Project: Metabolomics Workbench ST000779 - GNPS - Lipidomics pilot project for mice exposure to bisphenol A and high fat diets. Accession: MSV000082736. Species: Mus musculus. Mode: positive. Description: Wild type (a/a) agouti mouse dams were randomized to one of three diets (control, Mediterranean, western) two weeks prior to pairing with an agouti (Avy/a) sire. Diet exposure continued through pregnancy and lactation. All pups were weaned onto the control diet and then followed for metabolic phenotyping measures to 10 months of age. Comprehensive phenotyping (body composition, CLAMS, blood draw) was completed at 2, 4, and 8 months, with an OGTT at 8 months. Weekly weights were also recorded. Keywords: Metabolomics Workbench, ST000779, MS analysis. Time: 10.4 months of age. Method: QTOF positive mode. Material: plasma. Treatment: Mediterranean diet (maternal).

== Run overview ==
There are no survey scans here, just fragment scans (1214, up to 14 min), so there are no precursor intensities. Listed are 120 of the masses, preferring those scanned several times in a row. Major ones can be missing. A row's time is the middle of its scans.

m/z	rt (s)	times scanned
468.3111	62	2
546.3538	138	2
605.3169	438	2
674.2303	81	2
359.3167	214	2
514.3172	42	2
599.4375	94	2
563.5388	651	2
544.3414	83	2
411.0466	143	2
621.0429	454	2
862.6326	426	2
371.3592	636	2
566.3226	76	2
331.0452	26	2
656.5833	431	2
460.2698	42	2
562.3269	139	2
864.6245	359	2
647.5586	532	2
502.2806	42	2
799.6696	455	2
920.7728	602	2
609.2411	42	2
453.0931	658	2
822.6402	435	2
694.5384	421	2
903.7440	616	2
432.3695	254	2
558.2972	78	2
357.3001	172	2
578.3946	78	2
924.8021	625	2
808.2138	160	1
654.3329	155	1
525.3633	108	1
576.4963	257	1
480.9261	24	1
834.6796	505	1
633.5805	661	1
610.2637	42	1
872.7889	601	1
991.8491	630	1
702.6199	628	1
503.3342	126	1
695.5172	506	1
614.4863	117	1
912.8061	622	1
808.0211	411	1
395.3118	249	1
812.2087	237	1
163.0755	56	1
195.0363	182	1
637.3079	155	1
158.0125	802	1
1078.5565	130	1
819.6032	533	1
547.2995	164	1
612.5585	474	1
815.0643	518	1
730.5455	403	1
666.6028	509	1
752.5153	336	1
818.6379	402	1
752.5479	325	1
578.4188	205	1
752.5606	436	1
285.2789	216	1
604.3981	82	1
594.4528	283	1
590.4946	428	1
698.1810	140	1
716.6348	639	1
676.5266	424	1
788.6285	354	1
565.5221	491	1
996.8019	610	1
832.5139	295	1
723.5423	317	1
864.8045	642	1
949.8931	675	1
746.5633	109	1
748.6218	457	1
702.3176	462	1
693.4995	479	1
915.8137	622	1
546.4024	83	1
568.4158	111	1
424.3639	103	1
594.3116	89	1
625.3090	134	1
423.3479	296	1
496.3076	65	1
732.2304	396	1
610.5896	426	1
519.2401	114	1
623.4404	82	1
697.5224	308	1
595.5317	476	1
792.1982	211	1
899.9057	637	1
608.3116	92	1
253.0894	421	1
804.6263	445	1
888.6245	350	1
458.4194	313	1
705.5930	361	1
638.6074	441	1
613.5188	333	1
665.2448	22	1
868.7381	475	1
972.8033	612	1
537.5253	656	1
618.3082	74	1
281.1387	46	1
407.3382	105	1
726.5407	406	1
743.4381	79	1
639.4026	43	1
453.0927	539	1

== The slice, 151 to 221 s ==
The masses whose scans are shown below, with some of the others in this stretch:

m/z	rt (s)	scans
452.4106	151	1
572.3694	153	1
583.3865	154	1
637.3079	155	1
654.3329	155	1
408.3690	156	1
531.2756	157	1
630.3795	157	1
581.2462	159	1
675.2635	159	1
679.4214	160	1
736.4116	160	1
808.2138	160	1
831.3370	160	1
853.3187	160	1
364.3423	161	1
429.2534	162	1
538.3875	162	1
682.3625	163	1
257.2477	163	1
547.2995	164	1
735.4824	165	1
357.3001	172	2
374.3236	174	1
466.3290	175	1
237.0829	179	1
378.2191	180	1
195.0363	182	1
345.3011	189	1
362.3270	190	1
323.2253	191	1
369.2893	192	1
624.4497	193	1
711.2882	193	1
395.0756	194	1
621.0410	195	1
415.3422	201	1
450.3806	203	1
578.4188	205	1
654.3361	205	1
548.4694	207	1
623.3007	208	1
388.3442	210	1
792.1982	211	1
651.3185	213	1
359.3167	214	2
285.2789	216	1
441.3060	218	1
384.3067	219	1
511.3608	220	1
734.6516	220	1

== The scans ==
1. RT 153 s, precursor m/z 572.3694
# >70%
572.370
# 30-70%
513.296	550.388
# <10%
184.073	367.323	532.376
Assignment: The ion is C28H56NNaO7P+.

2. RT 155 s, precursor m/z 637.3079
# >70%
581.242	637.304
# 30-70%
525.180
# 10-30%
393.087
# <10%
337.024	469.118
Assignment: Tentative composition C33H51O8P2+. This ion alone may not settle the call.
Assigned peaks:
- 337.024 C11H15O8P2+
- 393.087 C15H23O8P2+
- 469.118 C21H27O8P2+
- 525.180 C25H35O8P2+
- 581.242 C29H43O8P2+ (C4H8 lost)
- 637.304 C33H51O8P2+ (precursor)

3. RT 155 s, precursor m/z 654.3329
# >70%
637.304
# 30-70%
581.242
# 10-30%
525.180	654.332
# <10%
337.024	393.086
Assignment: [M+NH4]+ of C33H50O8P2; best candidate, uncertain: CC(C)(C)c1ccc(OP2(=O)OCC3(CO2)COP(=O)(Oc2ccc(C(C)(C)C)cc2C(C)(C)C)OC3)c(C(C)(C)C)c1.
Chance of each structure for C33H50O8P2 [M+NH4]+:
- CC(C)(C)c1ccc(OP2(=O)OCC3(CO2)COP(=O)(Oc2ccc(C(C)(C)C)cc2C(C)(C)C)OC3)c(C(C)(C)C)c1: 63%
- not listed: 37%
Assigned peaks:
- 337.024 C11H15O8P2+
- 393.086 C15H23O8P2+
- 525.180 C25H35O8P2+
- 581.242 C29H43O8P2+ (C4H11N lost)
- 637.304 C33H51O8P2+ (NH3 lost)
- 654.332 C33H54NO8P2+ (precursor)

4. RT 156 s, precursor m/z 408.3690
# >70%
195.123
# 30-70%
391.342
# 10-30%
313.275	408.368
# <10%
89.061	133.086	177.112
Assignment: Tentatively 2-[2-[2-(2-tetradecoxyethoxy)ethoxy]ethoxy]ethanol, CCCCCCCCCCCCCCOCCOCCOCCOCCO or a related isomer (C22H46O5, [M+NH4]+). Likely class: Organooxygen compounds.
Assigned peaks:
- 195.123 C8H19O5+
- 313.275 C19H37O3+
- 391.342 C22H47O5+ (NH3 lost)
- 408.368 C22H50NO5+ (precursor)

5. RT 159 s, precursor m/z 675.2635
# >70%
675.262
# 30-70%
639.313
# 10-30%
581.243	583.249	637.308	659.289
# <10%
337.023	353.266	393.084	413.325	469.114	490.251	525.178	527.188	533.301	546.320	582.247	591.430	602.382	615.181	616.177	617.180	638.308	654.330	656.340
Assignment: Elutes with scan 3, and together they fit one molecule, C33H50O8P2, as [M+NH4]+ there and [M+K]+ here. The ion is then C33H50KO8P2+.

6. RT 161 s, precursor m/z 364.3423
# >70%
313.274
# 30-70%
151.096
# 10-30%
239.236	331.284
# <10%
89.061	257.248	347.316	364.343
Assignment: Tentative composition C20H46NO4+. This spectrum alone may not be enough to confirm it. Much of the strong signal is not assigned to this ion.

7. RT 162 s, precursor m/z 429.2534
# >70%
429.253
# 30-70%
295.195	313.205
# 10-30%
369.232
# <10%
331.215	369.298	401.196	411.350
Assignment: Ranked ion formulas (unconfirmed): C20H37N4O4S+, score 0.23. Neutral losses: C2H4O2 to 369.232.

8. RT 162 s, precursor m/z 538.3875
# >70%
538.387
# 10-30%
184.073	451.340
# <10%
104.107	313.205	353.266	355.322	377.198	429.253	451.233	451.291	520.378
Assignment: Level 3: LPC 19:0 | C27H56NO7P | [M+H]+.
Assigned peaks:
- 104.107 C5H14NO+
- 184.073 C5H15NO4P+
- 355.322 C22H43O3+
- 520.378 C27H55NO6P+ (H2O lost)
- 538.387 C27H57NO7P+ (precursor)

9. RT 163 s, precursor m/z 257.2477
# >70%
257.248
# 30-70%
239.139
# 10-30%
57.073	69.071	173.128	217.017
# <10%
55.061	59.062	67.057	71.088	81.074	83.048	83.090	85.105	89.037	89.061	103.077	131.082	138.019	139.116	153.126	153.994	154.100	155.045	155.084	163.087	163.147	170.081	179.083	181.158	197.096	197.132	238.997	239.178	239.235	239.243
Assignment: Tentative composition C16H33O2+.

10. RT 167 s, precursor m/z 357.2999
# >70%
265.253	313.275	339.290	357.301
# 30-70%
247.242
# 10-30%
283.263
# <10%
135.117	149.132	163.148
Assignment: Ion C21H41O4+, likely [M+H]+ of C21H40O4; structure open.
Assigned peaks:
- 135.117 C10H15+
- 149.132 C11H17+
- 163.148 C12H19+
- 247.242 C18H31+
- 265.253 C18H33O+ (C3H8O3 lost)
- 283.263 C18H35O2+ (C3H6O2 lost)
- 313.275 C19H37O3+ (C2H4O lost)
- 339.290 C21H39O3+ (H2O lost)
- 357.301 C21H41O4+ (precursor)

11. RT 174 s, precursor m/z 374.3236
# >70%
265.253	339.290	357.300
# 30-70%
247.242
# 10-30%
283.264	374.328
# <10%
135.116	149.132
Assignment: By mass alone: 149.132 C11H17+, 135.116 C10H15+.

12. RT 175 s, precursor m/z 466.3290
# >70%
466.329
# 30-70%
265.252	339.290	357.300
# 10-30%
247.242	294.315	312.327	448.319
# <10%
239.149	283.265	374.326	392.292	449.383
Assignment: Ion C23H49NO6P+, likely [M+H]+ of C23H48NO6P; structure open. This scan alone may not settle the call.
Assigned peaks:
- 247.242 C18H31+
- 265.252 C18H33O+
- 283.265 C18H35O2+
- 294.315 C20H40N+
- 312.327 C20H42NO+
- 339.290 C21H39O3+
- 392.292 C20H43NO4P+ (C3H6O2 lost)
- 448.319 C23H47NO5P+ (H2O lost)
- 466.329 C23H49NO6P+ (precursor)

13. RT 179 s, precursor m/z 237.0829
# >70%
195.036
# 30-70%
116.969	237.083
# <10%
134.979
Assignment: Reads as inorganic or metal-containing ion.

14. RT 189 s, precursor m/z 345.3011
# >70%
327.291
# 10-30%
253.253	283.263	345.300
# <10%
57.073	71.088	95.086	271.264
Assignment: The ion is C20H41O4+. Likely class: Glycerolipids.
Assigned peaks:
- 95.086 C7H11+
- 253.253 C17H33O+ (C3H8O3 lost)
- 271.264 C17H35O2+ (C3H6O2 lost)
- 283.263 C18H35O2+ (C2H6O2 lost)
- 327.291 C20H39O3+ (H2O lost)
- 345.300 C20H41O4+ (precursor)

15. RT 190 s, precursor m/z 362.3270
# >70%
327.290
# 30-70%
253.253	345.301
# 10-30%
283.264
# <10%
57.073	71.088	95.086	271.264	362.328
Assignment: Likely the lipid MG 17:0 (C20H40O4, [M+NH4]+).
Assigned peaks:
- 95.086 C7H11+
- 253.253 C17H33O+
- 271.264 C17H35O2+ (C3H9NO2 lost)
- 283.264 C18H35O2+
- 327.290 C20H39O3+ (H2O + NH3 lost)
- 345.301 C20H41O4+ (NH3 lost)
- 362.328 C20H44NO4+ (precursor)

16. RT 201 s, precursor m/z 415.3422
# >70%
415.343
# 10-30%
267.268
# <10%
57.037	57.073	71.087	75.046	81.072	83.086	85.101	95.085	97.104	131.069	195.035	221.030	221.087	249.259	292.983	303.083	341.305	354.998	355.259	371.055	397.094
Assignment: The ion is C24H47O5+. This ion alone may not settle the call.
Assigned peaks:
- 83.086 C6H11+
- 85.101 C6H13+
- 95.085 C7H11+
- 249.259 C18H33+
- 267.268 C18H35O+
- 341.305 C21H41O3+ (C3H6O2 lost)
- 415.343 C24H47O5+ (precursor)

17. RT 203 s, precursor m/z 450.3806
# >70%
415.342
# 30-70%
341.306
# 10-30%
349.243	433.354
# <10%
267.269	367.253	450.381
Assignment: Tentatively 3-(2,3-Dihydroxypropoxy)-2-hydroxypropyl stearate, CCCCCCCCCCCCCCCCCC(=O)OCC(O)COCC(O)CO or a related isomer (C24H48O6, [M+NH4]+). Likely class: Glycerolipids.
Assigned peaks:
- 341.306 C21H41O3+
- 415.342 C24H47O5+ (H2O + NH3 lost)
- 433.354 C24H49O6+ (NH3 lost)
- 450.381 C24H52NO6+ (precursor)

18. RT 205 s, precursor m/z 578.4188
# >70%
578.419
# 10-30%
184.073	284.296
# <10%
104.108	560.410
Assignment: Level 3: LPC 22:1 | C30H60NO7P | [M+H]+.
Assigned peaks:
- 104.108 C5H14NO+
- 284.296 C18H38NO+
- 560.410 C30H59NO6P+ (H2O lost)
- 578.419 C30H61NO7P+ (precursor)

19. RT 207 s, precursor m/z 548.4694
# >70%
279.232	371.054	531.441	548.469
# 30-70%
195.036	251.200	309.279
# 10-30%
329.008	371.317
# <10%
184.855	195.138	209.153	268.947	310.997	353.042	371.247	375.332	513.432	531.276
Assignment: Tentative composition C34H62NO4+.
Assigned peaks:
- 195.138 C12H19O2+
- 209.153 C13H21O2+
- 251.200 C16H27O2+
- 279.232 C18H31O2+
- 309.279 C20H37O2+
- 371.317 C22H43O4+
- 513.432 C34H57O3+ (H2O + NH3 lost)
- 531.441 C34H59O4+ (NH3 lost)
- 548.469 C34H62NO4+ (precursor)

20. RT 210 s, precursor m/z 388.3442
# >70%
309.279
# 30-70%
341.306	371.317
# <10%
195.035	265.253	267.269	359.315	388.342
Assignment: Tentatively 2-(2-hydroxyethoxy)ethyl (Z)-octadec-9-enoate, CCCCCCCCC=CCCCCCCCC(=O)OCCOCCO or a related isomer (C22H42O4, [M+NH4]+). Likely class: Fatty Acyls.
Assigned peaks:
- 267.269 C18H35O+
- 309.279 C20H37O2+
- 341.306 C21H41O3+ (CH5NO lost)
- 359.315 C21H43O4+ (CH3N lost)
- 371.317 C22H43O4+ (NH3 lost)
- 388.342 C22H46NO4+ (precursor)

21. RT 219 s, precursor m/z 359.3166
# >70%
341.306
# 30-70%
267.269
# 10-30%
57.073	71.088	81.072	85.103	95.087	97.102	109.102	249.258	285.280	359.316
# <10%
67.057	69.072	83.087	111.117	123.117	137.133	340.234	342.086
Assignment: [M+H]+ of C21H42O4. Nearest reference: MG 18:0; the fit is partial. Compound class: monoacylglycerol.
Assigned peaks:
- 95.087 C7H11+
- 97.102 C7H13+
- 109.102 C8H13+
- 111.117 C8H15+
- 123.117 C9H15+
- 137.133 C10H17+
- 249.258 C18H33+
- 267.269 C18H35O+ (C3H8O3 lost)
- 285.280 C18H37O2+ (C3H6O2 lost)
- 341.306 C21H41O3+ (H2O lost)
- 359.316 C21H43O4+ (precursor)

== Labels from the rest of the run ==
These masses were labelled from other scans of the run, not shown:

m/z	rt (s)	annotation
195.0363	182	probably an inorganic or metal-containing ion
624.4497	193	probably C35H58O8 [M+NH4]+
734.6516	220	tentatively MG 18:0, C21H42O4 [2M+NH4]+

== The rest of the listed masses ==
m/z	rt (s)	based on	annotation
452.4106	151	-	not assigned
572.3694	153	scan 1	probably C28H56NNaO7P+
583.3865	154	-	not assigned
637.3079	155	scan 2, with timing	probably [M+H]+ of the molecule that gives 654.3329 (C33H50O8P2), usually a lab contaminant
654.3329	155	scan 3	tentatively CC(C)(C)c1ccc(OP2(=O)OCC3(CO2)COP(=O)(Oc2ccc(C(C)(C)C)cc2C(C)(C)C)OC3)c(C(C)(C)C)c1, C33H50O8P2 [M+NH4]+, usually a lab contaminant
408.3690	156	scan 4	tentatively 2-[2-[2-(2-tetradecoxyethoxy)ethoxy]ethoxy]ethanol or an isomer, C22H46O5 [M+NH4]+, usually a lab contaminant
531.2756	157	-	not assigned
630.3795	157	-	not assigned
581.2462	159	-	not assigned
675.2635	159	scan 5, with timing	probably [M+K]+ of the molecule that gives 654.3329 (C33H50O8P2), usually a lab contaminant
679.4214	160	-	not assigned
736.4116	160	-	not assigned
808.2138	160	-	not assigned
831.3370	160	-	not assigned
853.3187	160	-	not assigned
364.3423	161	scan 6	tentatively C20H46NO4+ (the spectrum may be mixed)
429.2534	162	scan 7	not assigned
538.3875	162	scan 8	LPC 19:0, C27H56NO7P [M+H]+
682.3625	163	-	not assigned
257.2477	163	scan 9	tentatively C16H33O2+
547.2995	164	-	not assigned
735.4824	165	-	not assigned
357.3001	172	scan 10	probably C21H40O4 [M+H]+
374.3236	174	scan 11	not assigned
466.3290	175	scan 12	probably C23H48NO6P [M+H]+
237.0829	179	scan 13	probably an inorganic or metal-containing ion
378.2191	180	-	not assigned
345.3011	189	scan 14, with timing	probably [M+H]+ of the molecule that gives 362.3270 (likely MG 17:0)
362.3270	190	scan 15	likely MG 17:0, C20H40O4 [M+NH4]+
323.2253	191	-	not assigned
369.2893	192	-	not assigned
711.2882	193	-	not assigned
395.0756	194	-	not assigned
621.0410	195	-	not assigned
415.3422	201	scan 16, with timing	probably [M+H-H2O]+ of the molecule that gives 450.3806 (C24H48O6), usually a lab contaminant
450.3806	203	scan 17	tentatively 3-(2,3-Dihydroxypropoxy)-2-hydroxypropyl stearate or an isomer, C24H48O6 [M+NH4]+, usually a lab contaminant
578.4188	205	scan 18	LPC 22:1, C30H60NO7P [M+H]+
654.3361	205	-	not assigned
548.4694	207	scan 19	tentatively C34H62NO4+
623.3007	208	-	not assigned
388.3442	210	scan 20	tentatively 2-(2-hydroxyethoxy)ethyl (Z)-octadec-9-enoate or an isomer, C22H42O4 [M+NH4]+, usually a lab contaminant
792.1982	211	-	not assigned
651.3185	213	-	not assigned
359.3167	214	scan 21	tentatively MG 18:0 or an isomer, C21H42O4 [M+H]+
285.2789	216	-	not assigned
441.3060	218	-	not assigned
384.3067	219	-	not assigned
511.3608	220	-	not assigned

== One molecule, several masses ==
- At 155 s, 3 masses probably come from one molecule, tentatively CC(C)(C)c1ccc(OP2(=O)OCC3(CO2)COP(=O)(Oc2ccc(C(C)(C)C)cc2C(C)(C)C)OC3)c(C(C)(C)C)c1 (C33H50O8P2), usually a lab contaminant: 654.3329 [M+NH4]+, 637.3079 [M+H]+ and 675.2635 [M+K]+.
- At 190 s, 2 masses probably come from one molecule, likely MG 17:0 (C20H40O4): 362.3270 [M+NH4]+ and 345.3011 [M+H]+.
- At 203 s, 2 masses probably come from one molecule, tentatively 3-(2,3-Dihydroxypropoxy)-2-hydroxypropyl stearate or an isomer (C24H48O6), usually a lab contaminant: 450.3806 [M+NH4]+ and 415.3422 [M+H-H2O]+.